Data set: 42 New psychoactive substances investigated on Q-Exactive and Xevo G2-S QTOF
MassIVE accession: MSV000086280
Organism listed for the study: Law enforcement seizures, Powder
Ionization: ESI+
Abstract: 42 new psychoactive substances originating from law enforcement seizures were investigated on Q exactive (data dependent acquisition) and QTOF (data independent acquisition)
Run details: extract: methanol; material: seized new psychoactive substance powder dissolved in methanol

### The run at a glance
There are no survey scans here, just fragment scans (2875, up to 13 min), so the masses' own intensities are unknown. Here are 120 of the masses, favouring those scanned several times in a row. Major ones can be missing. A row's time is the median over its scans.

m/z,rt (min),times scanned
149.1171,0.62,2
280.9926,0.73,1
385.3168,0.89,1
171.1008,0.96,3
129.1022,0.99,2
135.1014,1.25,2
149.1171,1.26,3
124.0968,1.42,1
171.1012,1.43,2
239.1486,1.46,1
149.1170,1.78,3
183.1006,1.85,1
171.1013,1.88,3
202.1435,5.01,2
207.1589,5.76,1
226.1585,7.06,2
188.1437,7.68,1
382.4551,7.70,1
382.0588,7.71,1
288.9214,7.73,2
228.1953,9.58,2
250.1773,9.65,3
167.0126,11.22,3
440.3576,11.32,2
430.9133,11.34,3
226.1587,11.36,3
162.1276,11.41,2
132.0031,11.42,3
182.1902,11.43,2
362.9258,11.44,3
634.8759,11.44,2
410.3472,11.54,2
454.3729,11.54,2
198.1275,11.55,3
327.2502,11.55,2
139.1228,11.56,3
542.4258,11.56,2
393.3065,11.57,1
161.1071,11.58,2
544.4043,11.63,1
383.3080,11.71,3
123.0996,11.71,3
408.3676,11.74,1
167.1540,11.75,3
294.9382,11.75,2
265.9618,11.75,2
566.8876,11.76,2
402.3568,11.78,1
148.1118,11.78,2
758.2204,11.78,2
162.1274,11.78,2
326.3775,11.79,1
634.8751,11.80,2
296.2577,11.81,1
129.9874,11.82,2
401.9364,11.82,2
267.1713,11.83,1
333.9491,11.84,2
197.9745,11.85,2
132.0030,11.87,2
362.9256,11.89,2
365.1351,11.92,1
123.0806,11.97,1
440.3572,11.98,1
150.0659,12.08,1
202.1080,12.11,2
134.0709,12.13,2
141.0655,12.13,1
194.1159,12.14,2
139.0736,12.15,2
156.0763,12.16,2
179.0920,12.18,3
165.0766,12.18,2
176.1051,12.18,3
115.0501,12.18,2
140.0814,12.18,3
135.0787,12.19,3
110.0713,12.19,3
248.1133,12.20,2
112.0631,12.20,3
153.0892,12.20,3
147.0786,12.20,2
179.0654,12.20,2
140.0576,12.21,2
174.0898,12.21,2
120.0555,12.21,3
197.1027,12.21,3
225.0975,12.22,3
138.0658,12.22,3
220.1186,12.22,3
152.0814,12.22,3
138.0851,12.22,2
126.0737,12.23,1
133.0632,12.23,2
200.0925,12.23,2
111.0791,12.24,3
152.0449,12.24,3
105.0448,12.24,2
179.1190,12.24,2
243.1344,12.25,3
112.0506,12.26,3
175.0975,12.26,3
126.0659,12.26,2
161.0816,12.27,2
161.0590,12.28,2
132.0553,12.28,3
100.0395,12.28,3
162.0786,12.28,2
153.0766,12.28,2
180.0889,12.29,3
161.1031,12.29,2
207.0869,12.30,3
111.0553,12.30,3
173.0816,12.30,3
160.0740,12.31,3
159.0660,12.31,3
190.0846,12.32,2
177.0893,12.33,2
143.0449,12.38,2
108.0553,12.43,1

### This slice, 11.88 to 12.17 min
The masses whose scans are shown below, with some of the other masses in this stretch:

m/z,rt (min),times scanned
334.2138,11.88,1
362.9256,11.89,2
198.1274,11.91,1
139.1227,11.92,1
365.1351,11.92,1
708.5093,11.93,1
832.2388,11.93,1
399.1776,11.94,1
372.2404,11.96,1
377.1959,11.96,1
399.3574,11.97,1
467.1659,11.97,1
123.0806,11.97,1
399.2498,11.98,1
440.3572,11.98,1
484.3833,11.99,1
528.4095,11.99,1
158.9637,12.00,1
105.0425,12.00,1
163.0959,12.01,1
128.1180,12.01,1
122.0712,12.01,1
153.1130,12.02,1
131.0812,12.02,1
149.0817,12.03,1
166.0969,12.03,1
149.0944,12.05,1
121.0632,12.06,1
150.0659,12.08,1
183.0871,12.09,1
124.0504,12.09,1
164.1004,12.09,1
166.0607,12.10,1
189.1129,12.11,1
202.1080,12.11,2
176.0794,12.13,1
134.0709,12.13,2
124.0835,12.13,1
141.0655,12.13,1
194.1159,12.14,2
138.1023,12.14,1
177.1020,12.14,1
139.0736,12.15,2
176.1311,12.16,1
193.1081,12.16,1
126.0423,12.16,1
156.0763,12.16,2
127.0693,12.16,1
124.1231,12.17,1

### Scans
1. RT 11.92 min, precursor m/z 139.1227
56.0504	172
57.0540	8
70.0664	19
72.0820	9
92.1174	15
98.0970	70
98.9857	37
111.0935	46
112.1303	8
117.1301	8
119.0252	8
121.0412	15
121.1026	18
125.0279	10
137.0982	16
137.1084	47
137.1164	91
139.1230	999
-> Ion formula C8H15N2+; adduct and structure open.
Peaks:
- 139.1230: precursor
- 111.0935: C6H11N2+ (C2H4 lost)
- 98.0970: C6H12N+ (C2H3N lost)
- 72.0820: C4H10N+ (C4H5N lost)
- 70.0664: C4H8N+ (C4H7N lost)
- 56.0504: C3H6N+ (C5H9N lost)

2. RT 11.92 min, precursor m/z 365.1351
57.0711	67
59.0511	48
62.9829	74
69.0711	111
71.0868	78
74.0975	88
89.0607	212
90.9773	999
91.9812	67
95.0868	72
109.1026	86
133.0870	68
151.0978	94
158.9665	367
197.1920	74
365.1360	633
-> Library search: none. Formula: undetermined. By mass alone: 109.1026 C8H13+, 95.0868 C7H11+, 89.0607 C4H9O2+, 74.0975 C4H12N+, 71.0868 C5H11+, 69.0711 C5H9+, 57.0711 C4H9+. Possible markers: 89.0607 (polyethylene glycol unit).

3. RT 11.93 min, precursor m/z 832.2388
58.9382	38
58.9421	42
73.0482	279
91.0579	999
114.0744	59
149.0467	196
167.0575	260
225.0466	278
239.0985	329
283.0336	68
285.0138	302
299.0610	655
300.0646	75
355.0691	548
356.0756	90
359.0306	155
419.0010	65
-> Likely siloxane background ion.

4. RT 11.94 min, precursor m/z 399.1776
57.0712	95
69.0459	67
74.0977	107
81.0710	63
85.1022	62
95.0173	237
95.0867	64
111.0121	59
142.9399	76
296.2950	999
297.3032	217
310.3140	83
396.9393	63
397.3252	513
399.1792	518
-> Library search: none. Formula: undetermined. By mass alone: 95.0867 C7H11+, 85.1022 C6H13+, 81.0710 C6H9+, 74.0977 C4H12N+, 69.0459 C3H5N2+, 57.0712 C4H9+.

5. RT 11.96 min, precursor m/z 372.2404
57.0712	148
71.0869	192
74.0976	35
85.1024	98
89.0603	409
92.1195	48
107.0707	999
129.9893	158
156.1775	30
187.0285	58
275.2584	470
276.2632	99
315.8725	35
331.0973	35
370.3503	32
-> [M+NH4]+ of C16H34O6S; a weak lead is 2-(2-dodecoxyethoxy)ethyl hydrogen sulfate, CCCCCCCCCCCCOCCOCCOS(=O)(=O)O or something close to it. Likely class: Organic sulfuric acids and derivatives.
Peaks:
- 275.2584: C16H35O3+ (H3NO3S lost)
- 187.0285: C4H11O6S+
- 107.0707: C4H11O3+
- 89.0603: C4H9O2+
- 85.1024: C6H13+
- 71.0869: C5H11+
- 57.0712: C4H9+

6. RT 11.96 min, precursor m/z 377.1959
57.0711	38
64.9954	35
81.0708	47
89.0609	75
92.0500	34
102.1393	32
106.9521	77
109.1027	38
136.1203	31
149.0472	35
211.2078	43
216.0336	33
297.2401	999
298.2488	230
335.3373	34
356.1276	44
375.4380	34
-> Elutes with scan 5, and the two masses fit one molecule, C16H34O6S, as [M+NH4]+ there and [M+Na]+ here. That would make the ion C16H34NaO6S+.
Chance of each structure for C16H34O6S [M+Na]+:
- 2-(2-dodecoxyethoxy)ethyl hydrogen sulfate, CCCCCCCCCCCCOCCOCCOS(=O)(=O)O: 0.38
- not listed: 0.62
Peaks:
- 297.2401: C16H34NaO3+ (SO3 lost)
- 211.2078: C14H27O+
- 89.0609: C4H9O2+
- 81.0708: C6H9+

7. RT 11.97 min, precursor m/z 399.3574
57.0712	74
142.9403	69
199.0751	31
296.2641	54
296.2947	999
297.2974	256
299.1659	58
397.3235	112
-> [M+H]+ of C23H46N2O3; a weak lead is pendecamaine, CCCCCCCCCCCCCCCC(=O)NCCC[N+](C)(C)CC(=O)[O-] or something close to it. Likely class: Carboxylic acids and derivatives.
Peaks:
- 296.2947: C19H38NO+
- 57.0712: C4H9+

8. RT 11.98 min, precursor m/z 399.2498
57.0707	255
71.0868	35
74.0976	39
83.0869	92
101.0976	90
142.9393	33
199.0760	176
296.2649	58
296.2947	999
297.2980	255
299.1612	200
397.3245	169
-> Ion formula C18H40O7P+; adduct and structure open.

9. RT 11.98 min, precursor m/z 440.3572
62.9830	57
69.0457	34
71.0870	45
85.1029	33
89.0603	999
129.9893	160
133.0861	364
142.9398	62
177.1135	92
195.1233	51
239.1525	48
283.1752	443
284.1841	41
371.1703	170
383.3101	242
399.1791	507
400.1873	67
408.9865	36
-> Likely formula C22H46O7 ([M+NH4]+, ion C22H50NO7+). Likely class: Organooxygen compounds.
Chance of each structure for C22H46O7 [M+NH4]+:
- CCCCCCCCC(C)OCCOCCOCCOCCOCCOCCO (in silico): 0.10
- CCCCCC(CCCC)OCCOCCOCCOCCOCCOCCO: 0.08
- CCCCCCC(CCC)OCCOCCOCCOCCOCCOCCO: 0.06
- CCCCCCCCCCOCCOCCOCCOCCOCCOCCO: 0.04
- CCCCCCCC(CC)OCCOCCOCCOCCOCCOCCO (in silico): 0.04
- not listed: 0.68
Peaks:
- 283.1752: C12H27O7+
- 195.1233: C8H19O5+
- 177.1135: C8H17O4+
- 133.0861: C6H13O3+
- 89.0603: C4H9O2+
- 71.0870: C5H11+

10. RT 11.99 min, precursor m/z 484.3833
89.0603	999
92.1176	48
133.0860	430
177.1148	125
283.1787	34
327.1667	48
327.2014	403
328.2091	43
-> Likely formula C24H50O8 ([M+NH4]+, ion C24H54NO8+). Likely class: Organooxygen compounds.
Chance of each structure for C24H50O8 [M+NH4]+:
- CCCCCCCCC(C)OCCOCCOCCOCCOCCOCCOCCO (in silico): 0.07
- CCCCCCCCCCOCCOCCOCCOCCOCCOCCOCCO: 0.05
- CCCCCCC(CCC)OCCOCCOCCOCCOCCOCCOCCO: 0.05
- CCCCCC(CCCC)OCCOCCOCCOCCOCCOCCOCCO: 0.04
- CCCCCCCC(CC)OCCOCCOCCOCCOCCOCCOCCO (in silico): 0.03
- not listed: 0.76
Peaks:
- 327.2014: C14H31O8+
- 133.0860: C6H13O3+
- 89.0603: C4H9O2+

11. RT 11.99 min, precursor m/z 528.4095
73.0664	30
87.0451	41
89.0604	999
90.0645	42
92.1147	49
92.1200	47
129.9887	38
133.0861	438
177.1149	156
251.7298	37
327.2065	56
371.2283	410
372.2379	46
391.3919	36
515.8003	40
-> Likely formula C26H54O9 ([M+NH4]+, ion C26H58NO9+). Likely class: Organooxygen compounds.
Chance of each structure for C26H54O9 [M+NH4]+:
- CCCCCCCCCCOCCOCCOCCOCCOCCOCCOCCOCCO: 0.12
- CCCCCCC(CCC)OCCOCCOCCOCCOCCOCCOCCOCCO: 0.07
- CCCCCCCCC(C)OCCOCCOCCOCCOCCOCCOCCOCCO (in silico): 0.04
- not listed: 0.77
Peaks:
- 371.2283: C16H35O9+
- 133.0861: C6H13O3+
- 89.0604: C4H9O2+
- 87.0451: C4H7O2+

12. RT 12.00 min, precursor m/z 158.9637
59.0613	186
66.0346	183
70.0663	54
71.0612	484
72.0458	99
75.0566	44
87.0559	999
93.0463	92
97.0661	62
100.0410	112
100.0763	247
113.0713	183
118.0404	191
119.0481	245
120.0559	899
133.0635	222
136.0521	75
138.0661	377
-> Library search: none. Formula: undetermined.

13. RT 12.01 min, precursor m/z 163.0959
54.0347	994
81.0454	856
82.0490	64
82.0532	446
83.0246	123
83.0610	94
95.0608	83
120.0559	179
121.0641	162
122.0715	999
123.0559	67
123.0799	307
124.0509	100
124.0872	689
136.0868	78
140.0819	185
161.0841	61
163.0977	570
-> Ion formula C8H11N4+; adduct and structure open.
Peaks:
- 163.0977: precursor
- 136.0868: C7H10N3+ (HCN lost)
- 124.0872: C6H10N3+ (C2HN lost)
- 122.0715: C6H8N3+ (C2H3N lost)
- 120.0559: C6H6N3+ (C2H5N lost)
- 95.0608: C5H7N2+ (C3H4N2 lost)
- 83.0610: C4H7N2+ (C4H4N2 lost)
- 81.0454: C4H5N2+ (C4H6N2 lost)
- 54.0347: C3H4N+

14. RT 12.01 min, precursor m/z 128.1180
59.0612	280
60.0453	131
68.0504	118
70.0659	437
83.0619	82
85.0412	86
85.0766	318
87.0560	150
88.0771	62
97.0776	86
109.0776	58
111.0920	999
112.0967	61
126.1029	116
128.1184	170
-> Ion formula C6H14N3+; adduct and structure open.
Chance of each structure for C6H13N3 [M+H]+:
- 2-(2-methyl-4,5-dihydroimidazol-1-yl)ethanamine, CC1=NCCN1CCN: 0.10
- not listed: 0.90
Peaks:
- 128.1184: precursor
- 111.0920: C6H11N2+ (NH3 lost)
- 97.0776: C5H9N2+ (CH5N lost)
- 85.0766: C4H9N2+ (C2H5N lost)
- 83.0619: C4H7N2+ (C2H7N lost)
- 70.0659: C4H8N+ (C2H6N2 lost)
- 68.0504: C4H6N+ (C2H8N2 lost)
- 59.0612: C2H7N2+ (C4H7N lost)

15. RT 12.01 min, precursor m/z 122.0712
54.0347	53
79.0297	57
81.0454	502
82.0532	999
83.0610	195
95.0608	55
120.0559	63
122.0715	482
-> Ion formula C6H8N3+; adduct and structure open.
Peaks:
- 122.0715: precursor
- 95.0608: C5H7N2+ (HCN lost)
- 83.0610: C4H7N2+ (C2HN lost)
- 81.0454: C4H5N2+ (C2H3N lost)
- 79.0297: C4H3N2+ (C2H5N lost)
- 54.0347: C3H4N+ (C3H4N2 lost)

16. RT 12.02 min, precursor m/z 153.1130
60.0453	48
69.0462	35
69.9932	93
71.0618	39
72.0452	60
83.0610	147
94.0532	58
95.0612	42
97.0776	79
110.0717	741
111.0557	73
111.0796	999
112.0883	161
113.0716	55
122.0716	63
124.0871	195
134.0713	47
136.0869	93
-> Best ion formula, uncertain: C7H13N4+.
Peaks:
- 136.0869: C7H10N3+ (NH3 lost)
- 124.0871: C6H10N3+ (CH3N lost)
- 122.0716: C6H8N3+ (CH5N lost)
- 112.0883: C5H10N3+ (C2H3N lost)
- 110.0717: C5H8N3+ (C2H5N lost)
- 97.0776: C5H9N2+ (C2H4N2 lost)
- 95.0612: C5H7N2+ (C2H6N2 lost)
- 83.0610: C4H7N2+ (C3H6N2 lost)

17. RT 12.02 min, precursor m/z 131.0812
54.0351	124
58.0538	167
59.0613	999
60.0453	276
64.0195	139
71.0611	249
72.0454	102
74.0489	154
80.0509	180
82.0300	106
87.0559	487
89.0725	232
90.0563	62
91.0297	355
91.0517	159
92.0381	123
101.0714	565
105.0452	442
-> Likely formula C5H10N2O2 ([M+H]+, ion C5H11N2O2+).
Chance of each structure for C5H10N2O2 [M+H]+:
- CC(=O)NN1CCOC1 (in silico): 0.09
- N-[(E)-2-(hydroxymethylamino)ethenyl]acetamide, CC(=O)NC=CNCO: 0.09
- not listed: 0.82
Peaks:
- 101.0714: C4H9N2O+ (CH2O lost)
- 91.0517: C2H7N2O2+ (C3H4 lost)
- 90.0563: C3H8NO2+ (C2H3N lost)
- 89.0725: C3H9N2O+ (C2H2O lost)
- 87.0559: C3H7N2O+ (C2H4O lost)
- 82.0300: C4H4NO+
- 72.0454: C3H6NO+ (C2H5NO lost)
- 71.0611: C3H7N2+ (C2H4O2 lost)
- 64.0195: C4H2N+
- 60.0453: C2H6NO+ (C3H5NO lost)
- 59.0613: C2H7N2+ (C3H4O2 lost)
- 54.0351: C3H4N+ (C2H7NO2 lost)

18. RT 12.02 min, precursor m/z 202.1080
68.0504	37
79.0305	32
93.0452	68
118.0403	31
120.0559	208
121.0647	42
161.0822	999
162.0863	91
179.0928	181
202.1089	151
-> Ion formula C10H12N5+; adduct and structure open.
Peaks:
- 202.1089: precursor
- 161.0822: C8H9N4+ (C2H3N lost)
- 120.0559: C6H6N3+ (C4H6N2 lost)
- 93.0452: C5H5N2+

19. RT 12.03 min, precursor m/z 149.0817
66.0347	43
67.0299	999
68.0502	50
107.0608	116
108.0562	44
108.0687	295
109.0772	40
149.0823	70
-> Ion formula C7H9N4+; adduct and structure open.
Peaks:
- 149.0823: precursor
- 109.0772: C6H9N2+ (CN2 lost)
- 108.0562: C5H6N3+ (C2H3N lost)
- 107.0608: C6H7N2+ (CH2N2 lost)
- 68.0502: C4H6N+ (C3H3N3 lost)
- 67.0299: C3H3N2+ (C4H6N2 lost)
- 66.0347: C4H4N+ (C3H5N3 lost)

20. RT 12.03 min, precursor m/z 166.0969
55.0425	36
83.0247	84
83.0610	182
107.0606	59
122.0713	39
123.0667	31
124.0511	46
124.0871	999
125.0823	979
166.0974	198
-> Likely formula C8H11N3O ([M+H]+, ion C8H12N3O+).
Chance of each structure for C8H11N3O [M+H]+:
- N-(2,5-dimethylpyrimidin-4-yl)acetamide, CC(=O)Nc1nc(C)ncc1C (in silico): 0.09
- CC(=O)Nc1cnc(C)nc1C (in silico): 0.04
- CC(=O)Nc1nc(C)cnc1C (in silico): 0.04
- not listed: 0.83
Peaks:
- 166.0974: precursor
- 124.0871: C6H10N3+ (C2H2O lost)
- 124.0511: C5H6N3O+ (C3H6 lost)
- 107.0606: C6H7N2+ (C2H5NO lost)
- 83.0610: C4H7N2+ (C4H5NO lost)
- 83.0247: C3H3N2O+ (C5H9N lost)

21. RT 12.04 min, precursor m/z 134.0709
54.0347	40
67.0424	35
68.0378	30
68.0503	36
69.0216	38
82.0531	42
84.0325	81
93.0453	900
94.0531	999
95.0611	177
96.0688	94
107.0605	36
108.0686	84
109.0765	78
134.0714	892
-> Ion formula C7H8N3+; adduct and structure open.
Peaks:
- 134.0714: precursor
- 95.0611: C5H7N2+ (C2HN lost)
- 93.0453: C5H5N2+ (C2H3N lost)
- 54.0347: C3H4N+ (C4H4N2 lost)

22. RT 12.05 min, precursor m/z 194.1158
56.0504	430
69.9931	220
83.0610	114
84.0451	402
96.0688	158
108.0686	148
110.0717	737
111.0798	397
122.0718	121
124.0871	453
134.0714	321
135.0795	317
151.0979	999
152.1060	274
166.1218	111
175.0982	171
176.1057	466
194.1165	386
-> Best ion formula, uncertain: C11H16NO2+. This scan alone may not settle the call.

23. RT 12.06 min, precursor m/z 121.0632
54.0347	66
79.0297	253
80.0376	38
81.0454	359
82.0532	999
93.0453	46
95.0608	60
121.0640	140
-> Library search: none. Formula: undetermined. By mass alone: 81.0454 C4H5N2+, 54.0347 C3H4N+.

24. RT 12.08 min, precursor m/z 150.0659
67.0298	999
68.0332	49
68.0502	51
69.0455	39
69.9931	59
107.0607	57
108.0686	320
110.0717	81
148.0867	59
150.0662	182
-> Ion formula C7H8N3O+; adduct and structure open.
Peaks:
- 150.0662: precursor
- 107.0607: C6H7N2+ (HNCO lost)
- 68.0502: C4H6N+ (C3H2N2O lost)
- 67.0298: C3H3N2+ (C4H5NO lost)

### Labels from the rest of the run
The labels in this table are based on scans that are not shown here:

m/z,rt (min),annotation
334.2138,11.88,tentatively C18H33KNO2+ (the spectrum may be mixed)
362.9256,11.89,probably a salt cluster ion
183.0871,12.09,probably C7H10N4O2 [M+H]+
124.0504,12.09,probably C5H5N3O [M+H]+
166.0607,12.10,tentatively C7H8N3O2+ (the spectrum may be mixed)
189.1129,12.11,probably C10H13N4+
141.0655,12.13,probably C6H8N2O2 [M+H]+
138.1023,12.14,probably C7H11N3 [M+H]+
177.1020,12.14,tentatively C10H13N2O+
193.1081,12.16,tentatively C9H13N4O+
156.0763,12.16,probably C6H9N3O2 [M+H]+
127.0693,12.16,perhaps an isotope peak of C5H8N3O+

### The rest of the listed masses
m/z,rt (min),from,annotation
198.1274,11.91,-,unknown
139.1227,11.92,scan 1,C8H15N2+
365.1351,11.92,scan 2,unknown
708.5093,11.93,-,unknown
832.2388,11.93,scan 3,probably a siloxane background ion
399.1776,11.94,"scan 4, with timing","probably [M+2Na-H]+ of the molecule that gives 372.2404 (tentatively 2-(2-dodecoxyethoxy)ethyl hydrogen sulfate or an isomer), usually a lab contaminant"
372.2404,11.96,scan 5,"tentatively 2-(2-dodecoxyethoxy)ethyl hydrogen sulfate or an isomer, C16H34O6S [M+NH4]+, usually a lab contaminant"
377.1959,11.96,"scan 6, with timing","probably [M+Na]+ of the molecule that gives 372.2404 (tentatively 2-(2-dodecoxyethoxy)ethyl hydrogen sulfate or an isomer), usually a lab contaminant"
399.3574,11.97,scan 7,"tentatively pendecamaine or an isomer, C23H46N2O3 [M+H]+, usually a lab contaminant"
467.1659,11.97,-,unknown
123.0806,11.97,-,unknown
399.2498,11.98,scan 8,probably C18H40O7P+
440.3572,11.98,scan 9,probably C22H46O7 [M+NH4]+
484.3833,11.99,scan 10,probably C24H50O8 [M+NH4]+
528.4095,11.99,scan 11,probably C26H54O9 [M+NH4]+
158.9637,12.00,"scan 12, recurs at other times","unknown (perhaps background, or a peak's tail)"
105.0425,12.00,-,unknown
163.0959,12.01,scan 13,C8H11N4+
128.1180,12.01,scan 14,C6H14N3+
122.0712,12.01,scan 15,C6H8N3+
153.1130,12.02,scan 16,tentatively C7H13N4+
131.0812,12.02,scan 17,probably C5H10N2O2 [M+H]+
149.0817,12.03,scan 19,C7H9N4+
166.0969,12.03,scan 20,probably C8H11N3O [M+H]+
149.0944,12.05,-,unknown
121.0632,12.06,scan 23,unknown
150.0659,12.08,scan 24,C7H8N3O+
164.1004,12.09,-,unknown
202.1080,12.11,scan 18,C10H12N5+
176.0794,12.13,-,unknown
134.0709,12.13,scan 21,C7H8N3+
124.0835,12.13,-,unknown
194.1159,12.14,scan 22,tentatively C11H16NO2+
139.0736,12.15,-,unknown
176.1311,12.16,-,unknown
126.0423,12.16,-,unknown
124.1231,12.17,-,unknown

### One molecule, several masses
- At 11.96 min, 3 masses probably come from one molecule, tentatively 2-(2-dodecoxyethoxy)ethyl hydrogen sulfate or an isomer (C16H34O6S), usually a lab contaminant: 372.2404 [M+NH4]+, 377.1959 [M+Na]+ and 399.1776 [M+2Na-H]+.